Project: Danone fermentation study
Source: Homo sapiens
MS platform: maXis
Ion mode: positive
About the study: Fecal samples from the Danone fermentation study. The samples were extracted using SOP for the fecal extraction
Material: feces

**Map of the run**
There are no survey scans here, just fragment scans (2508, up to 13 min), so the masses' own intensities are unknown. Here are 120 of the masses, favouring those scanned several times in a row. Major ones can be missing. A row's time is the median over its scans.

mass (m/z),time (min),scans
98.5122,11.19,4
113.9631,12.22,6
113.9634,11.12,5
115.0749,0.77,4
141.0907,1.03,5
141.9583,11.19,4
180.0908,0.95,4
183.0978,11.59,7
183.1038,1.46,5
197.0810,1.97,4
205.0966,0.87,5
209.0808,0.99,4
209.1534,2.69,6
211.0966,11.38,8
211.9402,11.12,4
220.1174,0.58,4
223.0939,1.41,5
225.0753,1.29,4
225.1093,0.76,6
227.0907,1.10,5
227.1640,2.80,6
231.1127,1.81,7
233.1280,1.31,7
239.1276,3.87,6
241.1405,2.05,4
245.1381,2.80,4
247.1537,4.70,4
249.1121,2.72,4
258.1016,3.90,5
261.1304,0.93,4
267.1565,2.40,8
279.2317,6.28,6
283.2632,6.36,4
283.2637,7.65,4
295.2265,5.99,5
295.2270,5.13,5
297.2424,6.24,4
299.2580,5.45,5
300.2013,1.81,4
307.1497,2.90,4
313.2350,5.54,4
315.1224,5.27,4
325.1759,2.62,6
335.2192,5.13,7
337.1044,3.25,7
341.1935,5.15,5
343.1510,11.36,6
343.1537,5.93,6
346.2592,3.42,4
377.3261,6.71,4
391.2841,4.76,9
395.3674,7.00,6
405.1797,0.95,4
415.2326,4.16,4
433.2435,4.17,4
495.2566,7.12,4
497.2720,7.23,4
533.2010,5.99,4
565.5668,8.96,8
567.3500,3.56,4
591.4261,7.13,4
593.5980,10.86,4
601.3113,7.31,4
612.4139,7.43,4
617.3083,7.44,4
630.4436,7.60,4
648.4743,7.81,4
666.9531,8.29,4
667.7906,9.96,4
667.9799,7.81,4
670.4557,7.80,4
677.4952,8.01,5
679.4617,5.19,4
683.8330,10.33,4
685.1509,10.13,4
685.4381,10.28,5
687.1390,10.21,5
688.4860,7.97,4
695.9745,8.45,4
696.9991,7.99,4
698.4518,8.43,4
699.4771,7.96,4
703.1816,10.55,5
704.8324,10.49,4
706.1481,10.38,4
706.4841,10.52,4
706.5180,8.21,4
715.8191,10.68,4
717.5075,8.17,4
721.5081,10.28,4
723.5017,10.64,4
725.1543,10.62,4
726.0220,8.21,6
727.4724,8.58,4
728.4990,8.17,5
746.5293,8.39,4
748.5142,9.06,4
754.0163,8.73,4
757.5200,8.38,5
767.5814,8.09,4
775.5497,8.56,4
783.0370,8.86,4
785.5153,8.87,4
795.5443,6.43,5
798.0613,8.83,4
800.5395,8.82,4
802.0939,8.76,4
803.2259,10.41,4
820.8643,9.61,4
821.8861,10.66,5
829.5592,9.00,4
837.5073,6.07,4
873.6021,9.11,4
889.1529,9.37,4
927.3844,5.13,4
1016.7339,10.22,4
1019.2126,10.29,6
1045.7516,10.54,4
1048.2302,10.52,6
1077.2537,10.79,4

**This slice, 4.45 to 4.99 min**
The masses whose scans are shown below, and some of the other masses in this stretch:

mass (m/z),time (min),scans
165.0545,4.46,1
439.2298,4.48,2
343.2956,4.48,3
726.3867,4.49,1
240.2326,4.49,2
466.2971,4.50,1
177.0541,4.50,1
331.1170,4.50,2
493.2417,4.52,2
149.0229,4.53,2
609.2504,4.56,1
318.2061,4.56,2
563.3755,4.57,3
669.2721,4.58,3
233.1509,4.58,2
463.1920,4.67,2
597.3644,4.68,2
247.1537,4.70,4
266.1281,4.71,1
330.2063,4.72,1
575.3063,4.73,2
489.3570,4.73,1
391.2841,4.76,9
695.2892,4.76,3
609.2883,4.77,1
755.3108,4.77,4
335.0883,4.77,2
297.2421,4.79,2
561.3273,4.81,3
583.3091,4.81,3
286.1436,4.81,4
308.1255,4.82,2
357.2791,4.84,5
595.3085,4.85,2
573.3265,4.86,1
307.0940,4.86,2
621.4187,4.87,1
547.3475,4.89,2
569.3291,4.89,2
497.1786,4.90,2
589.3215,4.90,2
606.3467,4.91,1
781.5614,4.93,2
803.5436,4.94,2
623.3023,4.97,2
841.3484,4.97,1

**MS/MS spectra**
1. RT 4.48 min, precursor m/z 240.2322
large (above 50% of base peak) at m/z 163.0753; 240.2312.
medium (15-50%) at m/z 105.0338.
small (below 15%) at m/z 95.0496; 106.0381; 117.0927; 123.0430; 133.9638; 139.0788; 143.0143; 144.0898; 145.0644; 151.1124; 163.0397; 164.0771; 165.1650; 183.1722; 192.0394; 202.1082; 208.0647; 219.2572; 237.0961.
Ion formula probably C15H30NO+. May be an in-source fragment.

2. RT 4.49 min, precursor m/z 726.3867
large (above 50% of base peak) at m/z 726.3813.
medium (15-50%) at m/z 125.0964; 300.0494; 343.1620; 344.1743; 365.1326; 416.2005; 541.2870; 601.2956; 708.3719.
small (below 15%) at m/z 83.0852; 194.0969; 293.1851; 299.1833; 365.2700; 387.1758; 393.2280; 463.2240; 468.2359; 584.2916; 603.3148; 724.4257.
Low-mass fragments fit 125.0964 C8H13O+, 83.0852 C6H11+. Formula: undetermined. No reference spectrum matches.

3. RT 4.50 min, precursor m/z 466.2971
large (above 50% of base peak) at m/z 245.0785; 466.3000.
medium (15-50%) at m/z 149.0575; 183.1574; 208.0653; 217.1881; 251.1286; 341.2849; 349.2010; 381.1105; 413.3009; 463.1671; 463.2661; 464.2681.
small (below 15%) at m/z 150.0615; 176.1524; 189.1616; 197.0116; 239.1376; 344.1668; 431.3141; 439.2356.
Ion formula probably C26H44NO4S+. This scan alone may not settle the call.

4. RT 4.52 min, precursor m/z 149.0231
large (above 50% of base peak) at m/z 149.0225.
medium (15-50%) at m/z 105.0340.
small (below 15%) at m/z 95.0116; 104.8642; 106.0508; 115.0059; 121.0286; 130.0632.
The ion is C8H5O3+.
Peak formulas, by exact mass: 95.0116 C5H3O2+ (loss of C3H2O); 105.0340 C7H5O+ (loss of CO2); 121.0286 C7H5O2+ (loss of CO); 149.0225 C8H5O3+ (precursor)

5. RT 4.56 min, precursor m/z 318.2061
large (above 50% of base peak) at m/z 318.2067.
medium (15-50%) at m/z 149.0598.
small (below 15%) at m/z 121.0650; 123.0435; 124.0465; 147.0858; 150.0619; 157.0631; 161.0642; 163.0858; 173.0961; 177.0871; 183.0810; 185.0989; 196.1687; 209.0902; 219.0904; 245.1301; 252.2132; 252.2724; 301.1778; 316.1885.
The ion is C19H28NO3+.
Peak formulas, by exact mass: 121.0650 C8H9O+; 123.0435 C7H7O2+; 149.0598 C9H9O2+; 173.0961 C12H13O+; 196.1687 C12H22NO+; 318.2067 C19H28NO3+ (precursor)

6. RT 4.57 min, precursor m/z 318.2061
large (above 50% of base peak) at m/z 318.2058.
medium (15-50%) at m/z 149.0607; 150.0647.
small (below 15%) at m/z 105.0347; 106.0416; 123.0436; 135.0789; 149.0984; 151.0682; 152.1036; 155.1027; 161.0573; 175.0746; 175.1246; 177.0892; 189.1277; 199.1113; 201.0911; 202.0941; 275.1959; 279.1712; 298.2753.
Ion formula probably C19H28NO3+.

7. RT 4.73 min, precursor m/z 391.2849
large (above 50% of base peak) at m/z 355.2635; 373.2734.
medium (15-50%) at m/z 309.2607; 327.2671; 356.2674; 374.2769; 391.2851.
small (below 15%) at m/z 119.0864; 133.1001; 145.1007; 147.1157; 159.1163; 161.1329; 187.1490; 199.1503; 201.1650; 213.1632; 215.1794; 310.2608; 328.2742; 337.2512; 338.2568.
Tentative: 12-Ketolithocholic acid (C24H38O4, [M+H]+), CC(CCC(=O)O)C1CCC2C3CCC4CC(O)CCC4(C)C3CC(=O)C12C, or a close isomer.
Peak formulas, by exact mass: 133.1001 C10H13+; 145.1007 C11H13+; 147.1157 C11H15+; 159.1163 C12H15+; 161.1329 C12H17+; 213.1632 C16H21+; 215.1794 C16H23+; 327.2671 C23H35O+ (loss of CH2O2 + H2O); 337.2512 C24H33O+ (loss of 3 H2O); 355.2635 C24H35O2+ (loss of 2 H2O); 373.2734 C24H37O3+ (loss of H2O); 391.2851 C24H39O4+ (precursor)

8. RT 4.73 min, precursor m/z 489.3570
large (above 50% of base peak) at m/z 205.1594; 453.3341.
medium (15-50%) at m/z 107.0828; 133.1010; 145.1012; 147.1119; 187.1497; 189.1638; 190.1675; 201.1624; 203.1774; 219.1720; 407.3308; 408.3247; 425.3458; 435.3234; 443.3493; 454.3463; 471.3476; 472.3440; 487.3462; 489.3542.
The ion is C30H49O5+. This scan alone may not settle the call.

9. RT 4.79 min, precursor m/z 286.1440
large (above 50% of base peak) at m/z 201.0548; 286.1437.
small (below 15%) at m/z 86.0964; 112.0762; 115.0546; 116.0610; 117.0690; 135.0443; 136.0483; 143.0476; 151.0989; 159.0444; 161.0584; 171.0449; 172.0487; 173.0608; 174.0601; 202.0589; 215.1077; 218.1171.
Neutral formula C17H19NO3 ([M+H]+); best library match Piperine, SMILES O=C(C=CC=Cc1ccc2c(c1)OCO2)N1CCCCC1.
Peak formulas, by exact mass: 86.0964 C5H12N+ (piece *N1CCCCC1); 112.0762 C6H10NO+ (piece *C(=O)N1CCCCC1); 115.0546 C9H7+; 135.0443 C8H7O2+; 159.0444 C10H7O2+; 201.0548 C12H9O3+ (piece *C(=O)C=CC=Cc1ccc2c(c1)OCO2); 286.1437 C17H20NO3+ (precursor)

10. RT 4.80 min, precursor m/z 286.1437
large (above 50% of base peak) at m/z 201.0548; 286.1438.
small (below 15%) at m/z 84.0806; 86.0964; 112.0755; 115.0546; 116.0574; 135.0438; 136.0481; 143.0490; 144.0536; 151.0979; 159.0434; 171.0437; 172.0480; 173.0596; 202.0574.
[M+H]+ of Piperine (C17H19NO3); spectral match. O=C(C=CC=Cc1ccc2c(c1)OCO2)N1CCCCC1.
Peak formulas, by exact mass: 84.0806 C5H10N+ tetrahydropyridinium (piperidine type); 86.0964 C5H12N+ (piece *N1CCCCC1); 112.0755 C6H10NO+ (piece *C(=O)N1CCCCC1); 115.0546 C9H7+; 135.0438 C8H7O2+; 143.0490 C10H7O+; 159.0434 C10H7O2+; 171.0437 C11H7O2+; 173.0596 C11H9O2+ (piece *C=CC=Cc1ccc2c(c1)OCO2); 201.0548 C12H9O3+ (piece *C(=O)C=CC=Cc1ccc2c(c1)OCO2); 286.1438 C17H20NO3+ (precursor)

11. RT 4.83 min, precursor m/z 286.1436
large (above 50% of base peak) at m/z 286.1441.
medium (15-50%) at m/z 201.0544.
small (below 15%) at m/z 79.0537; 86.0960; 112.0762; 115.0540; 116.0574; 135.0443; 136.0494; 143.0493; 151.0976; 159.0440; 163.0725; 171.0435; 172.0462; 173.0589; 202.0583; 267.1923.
[M+H]+, C17H19NO3, C1CCCN(C(=O)C=CC=Cc2ccc3c(c2)OCO3)C1, Piperine [level 2].
Peak formulas, by exact mass: 86.0960 C5H12N+ (piece *N1CCCCC1); 112.0762 C6H10NO+ (piece *C(=O)N1CCCCC1); 115.0540 C9H7+; 135.0443 C8H7O2+; 143.0493 C10H7O+; 159.0440 C10H7O2+; 171.0435 C11H7O2+; 173.0589 C11H9O2+ (piece *C=CC=Cc1ccc2c(c1)OCO2); 201.0544 C12H9O3+ (piece *C(=O)C=CC=Cc1ccc2c(c1)OCO2); 286.1441 C17H20NO3+ (precursor)

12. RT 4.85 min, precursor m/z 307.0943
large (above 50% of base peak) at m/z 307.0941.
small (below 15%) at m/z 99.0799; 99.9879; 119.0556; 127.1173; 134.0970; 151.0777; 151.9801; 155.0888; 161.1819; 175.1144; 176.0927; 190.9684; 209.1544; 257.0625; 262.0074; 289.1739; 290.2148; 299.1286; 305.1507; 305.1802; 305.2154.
Ion formula probably C17H16NaO4+. This scan alone may not settle the call.

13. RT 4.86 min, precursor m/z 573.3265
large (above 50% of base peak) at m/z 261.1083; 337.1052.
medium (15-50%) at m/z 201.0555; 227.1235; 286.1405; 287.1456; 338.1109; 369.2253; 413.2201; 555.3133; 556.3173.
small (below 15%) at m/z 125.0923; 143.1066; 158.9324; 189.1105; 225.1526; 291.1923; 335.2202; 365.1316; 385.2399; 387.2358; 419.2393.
Low-mass fragments fit 143.1066 C8H15O2+. Formula: undetermined. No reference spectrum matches.

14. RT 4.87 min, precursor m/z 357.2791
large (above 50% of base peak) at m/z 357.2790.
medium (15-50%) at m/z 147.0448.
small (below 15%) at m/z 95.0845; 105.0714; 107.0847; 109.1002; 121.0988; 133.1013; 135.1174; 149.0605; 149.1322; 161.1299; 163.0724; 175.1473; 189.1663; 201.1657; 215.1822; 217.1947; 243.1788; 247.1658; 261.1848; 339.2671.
The ion is C24H37O2+.

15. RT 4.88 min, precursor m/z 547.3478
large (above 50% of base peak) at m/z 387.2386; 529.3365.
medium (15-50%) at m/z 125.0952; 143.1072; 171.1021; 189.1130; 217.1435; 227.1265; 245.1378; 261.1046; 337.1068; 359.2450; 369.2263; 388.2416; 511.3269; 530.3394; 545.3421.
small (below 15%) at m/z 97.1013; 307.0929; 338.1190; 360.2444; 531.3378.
Ion formula probably C28H51O10+.
Peak formulas, by exact mass: 97.1013 C7H13+; 125.0952 C8H13O+; 143.1072 C8H15O2+; 171.1021 C9H15O3+; 217.1435 C11H21O4+; 227.1265 C12H19O4+; 245.1378 C12H21O5+; 369.2263 C20H33O6+; 387.2386 C20H35O7+; 511.3269 C28H47O8+ (loss of 2 H2O); 529.3365 C28H49O9+ (loss of H2O)

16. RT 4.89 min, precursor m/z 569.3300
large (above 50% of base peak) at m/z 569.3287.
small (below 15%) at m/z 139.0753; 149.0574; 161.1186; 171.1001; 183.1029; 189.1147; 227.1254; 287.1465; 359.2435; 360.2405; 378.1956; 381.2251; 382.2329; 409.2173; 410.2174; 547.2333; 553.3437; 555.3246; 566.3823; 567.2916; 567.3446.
Ion formula probably C28H50NaO10+. This ion alone may not settle the call.

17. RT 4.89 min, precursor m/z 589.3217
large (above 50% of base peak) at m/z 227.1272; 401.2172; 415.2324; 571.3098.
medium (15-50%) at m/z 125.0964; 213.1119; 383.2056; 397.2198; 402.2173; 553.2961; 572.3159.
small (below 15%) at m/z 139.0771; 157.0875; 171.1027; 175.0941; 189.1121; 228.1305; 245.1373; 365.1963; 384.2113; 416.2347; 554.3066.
Ion formula probably C29H49O12+.
Peak formulas, by exact mass: 125.0964 C8H13O+; 189.1121 C9H17O4+; 213.1119 C11H17O4+; 227.1272 C12H19O4+; 245.1373 C12H21O5+; 365.1963 C20H29O6+; 383.2056 C20H31O7+; 397.2198 C21H33O7+; 401.2172 C20H33O8+; 415.2324 C21H35O8+; 554.3066 C29H46O10+•; 571.3098 C29H47O11+ (loss of H2O)

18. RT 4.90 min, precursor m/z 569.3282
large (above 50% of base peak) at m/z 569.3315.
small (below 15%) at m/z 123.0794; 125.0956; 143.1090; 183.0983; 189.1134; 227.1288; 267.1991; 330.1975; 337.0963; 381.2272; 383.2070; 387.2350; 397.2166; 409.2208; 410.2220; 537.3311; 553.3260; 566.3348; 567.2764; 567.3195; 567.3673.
Ion formula probably C28H50NaO10+. This ion alone may not settle the call.

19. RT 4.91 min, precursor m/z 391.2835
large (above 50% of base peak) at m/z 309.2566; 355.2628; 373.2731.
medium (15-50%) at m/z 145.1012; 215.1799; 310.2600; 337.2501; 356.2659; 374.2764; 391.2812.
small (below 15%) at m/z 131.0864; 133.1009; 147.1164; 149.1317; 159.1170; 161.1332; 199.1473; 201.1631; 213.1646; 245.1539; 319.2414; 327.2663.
Neutral formula C24H38O4 ([M+H]+); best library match 12-Ketolithocholic acid, SMILES CC(CCC(=O)O)C1CCC2C3CCC4CC(O)CCC4(C)C3CC(=O)C12C.
Peak formulas, by exact mass: 133.1009 C10H13+; 145.1012 C11H13+; 147.1164 C11H15+; 149.1317 C11H17+; 159.1170 C12H15+; 199.1473 C15H19+; 201.1631 C15H21+; 215.1799 C16H23+; 245.1539 C16H21O2+; 309.2566 C23H33+; 319.2414 C24H31+; 327.2663 C23H35O+ (loss of CH2O2 + H2O); 355.2628 C24H35O2+ (loss of 2 H2O); 373.2731 C24H37O3+ (loss of H2O); 391.2812 C24H39O4+ (precursor)

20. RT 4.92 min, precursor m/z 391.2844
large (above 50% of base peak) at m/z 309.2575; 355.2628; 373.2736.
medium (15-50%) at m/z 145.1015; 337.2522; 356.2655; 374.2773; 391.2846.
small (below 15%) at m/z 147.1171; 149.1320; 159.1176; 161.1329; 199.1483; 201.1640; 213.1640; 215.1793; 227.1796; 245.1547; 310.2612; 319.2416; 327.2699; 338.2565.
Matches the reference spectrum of 12-Ketolithocholic acid. Formula C24H38O4, ion [M+H]+, structure CC(CCC(=O)O)C1CCC2C3CCC4CC(O)CCC4(C)C3CC(=O)C12C.
Peak formulas, by exact mass: 145.1015 C11H13+; 149.1320 C11H17+; 161.1329 C12H17+; 199.1483 C15H19+; 201.1640 C15H21+; 213.1640 C16H21+; 215.1793 C16H23+; 227.1796 C17H23+; 309.2575 C23H33+; 319.2416 C24H31+; 337.2522 C24H33O+ (loss of 3 H2O); 355.2628 C24H35O2+ (loss of 2 H2O); 373.2736 C24H37O3+ (loss of H2O); 391.2846 C24H39O4+ (precursor)

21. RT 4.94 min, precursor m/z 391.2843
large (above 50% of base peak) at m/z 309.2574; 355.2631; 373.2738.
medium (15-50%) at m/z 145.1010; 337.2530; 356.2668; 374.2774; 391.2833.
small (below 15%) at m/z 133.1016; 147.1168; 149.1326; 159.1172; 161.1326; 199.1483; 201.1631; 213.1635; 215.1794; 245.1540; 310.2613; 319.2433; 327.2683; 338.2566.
12-Ketolithocholic acid, C24H38O4, [M+H]+, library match (level 2). SMILES CC(CCC(=O)O)C1CCC2C3CCC4CC(O)CCC4(C)C3CC(=O)C12C.
Peak formulas, by exact mass: 145.1010 C11H13+; 149.1326 C11H17+; 161.1326 C12H17+; 199.1483 C15H19+; 201.1631 C15H21+; 213.1635 C16H21+; 215.1794 C16H23+; 245.1540 C16H21O2+; 309.2574 C23H33+; 327.2683 C23H35O+ (loss of CH2O2 + H2O); 337.2530 C24H33O+ (loss of 3 H2O); 355.2631 C24H35O2+ (loss of 2 H2O); 373.2738 C24H37O3+ (loss of H2O); 391.2833 C24H39O4+ (precursor)

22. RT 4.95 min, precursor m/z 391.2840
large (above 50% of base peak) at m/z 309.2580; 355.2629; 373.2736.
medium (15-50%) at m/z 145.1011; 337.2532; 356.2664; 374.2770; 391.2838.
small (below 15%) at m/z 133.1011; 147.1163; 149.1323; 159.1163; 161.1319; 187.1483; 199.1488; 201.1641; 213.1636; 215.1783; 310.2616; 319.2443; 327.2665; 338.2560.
Level 2: 12-Ketolithocholic acid | C24H38O4 | [M+H]+ | CC(CCC(=O)O)C1CCC2C3CCC4CC(O)CCC4(C)C3CC(=O)C12C.
Peak formulas, by exact mass: 145.1011 C11H13+; 149.1323 C11H17+; 161.1319 C12H17+; 201.1641 C15H21+; 213.1636 C16H21+; 215.1783 C16H23+; 309.2580 C23H33+; 327.2665 C23H35O+ (loss of CH2O2 + H2O); 337.2532 C24H33O+ (loss of 3 H2O); 355.2629 C24H35O2+ (loss of 2 H2O); 373.2736 C24H37O3+ (loss of H2O); 391.2838 C24H39O4+ (precursor)

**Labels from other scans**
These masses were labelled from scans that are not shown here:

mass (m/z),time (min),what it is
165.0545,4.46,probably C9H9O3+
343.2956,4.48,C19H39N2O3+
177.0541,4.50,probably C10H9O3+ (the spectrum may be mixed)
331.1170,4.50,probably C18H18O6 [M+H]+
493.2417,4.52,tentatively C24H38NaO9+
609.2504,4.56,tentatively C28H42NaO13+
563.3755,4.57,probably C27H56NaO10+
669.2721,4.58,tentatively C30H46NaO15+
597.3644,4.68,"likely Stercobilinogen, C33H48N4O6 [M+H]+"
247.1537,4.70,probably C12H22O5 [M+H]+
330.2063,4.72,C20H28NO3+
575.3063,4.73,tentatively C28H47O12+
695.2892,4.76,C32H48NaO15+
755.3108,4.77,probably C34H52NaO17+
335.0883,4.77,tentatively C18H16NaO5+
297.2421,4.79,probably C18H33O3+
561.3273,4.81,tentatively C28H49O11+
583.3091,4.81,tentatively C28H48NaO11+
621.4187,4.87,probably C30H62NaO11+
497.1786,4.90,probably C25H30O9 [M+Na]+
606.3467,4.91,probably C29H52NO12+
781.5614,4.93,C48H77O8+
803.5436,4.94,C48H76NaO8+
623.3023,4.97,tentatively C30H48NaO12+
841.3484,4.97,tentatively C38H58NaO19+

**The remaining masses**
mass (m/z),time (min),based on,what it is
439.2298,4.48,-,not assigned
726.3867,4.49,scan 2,not assigned
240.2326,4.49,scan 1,tentatively C15H30NO+
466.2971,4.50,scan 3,tentatively C26H44NO4S+
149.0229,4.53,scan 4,C8H5O3+
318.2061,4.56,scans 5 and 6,C19H28NO3+
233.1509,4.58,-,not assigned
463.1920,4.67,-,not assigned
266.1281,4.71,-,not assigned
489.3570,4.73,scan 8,probably C30H49O5+
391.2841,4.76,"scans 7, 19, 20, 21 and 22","putatively 12-Ketolithocholic acid, C24H38O4 [M+H]+"
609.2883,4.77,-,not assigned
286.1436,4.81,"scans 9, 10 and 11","putatively Piperine, C17H19NO3 [M+H]+"
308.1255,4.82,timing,probably [M+Na]+ of the molecule that gives 286.1436 (putatively Piperine)
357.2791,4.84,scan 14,probably C24H37O2+
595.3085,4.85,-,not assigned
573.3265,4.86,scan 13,not assigned
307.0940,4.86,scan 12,tentatively C17H16NaO4+
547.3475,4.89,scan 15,tentatively C28H51O10+
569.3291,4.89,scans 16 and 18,tentatively C28H50NaO10+
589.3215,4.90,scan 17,tentatively C29H49O12+

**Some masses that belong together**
- At 4.81 min, 2 masses probably come from one molecule, putatively Piperine (C17H19NO3): 286.1436 [M+H]+ and 308.1255 [M+Na]+.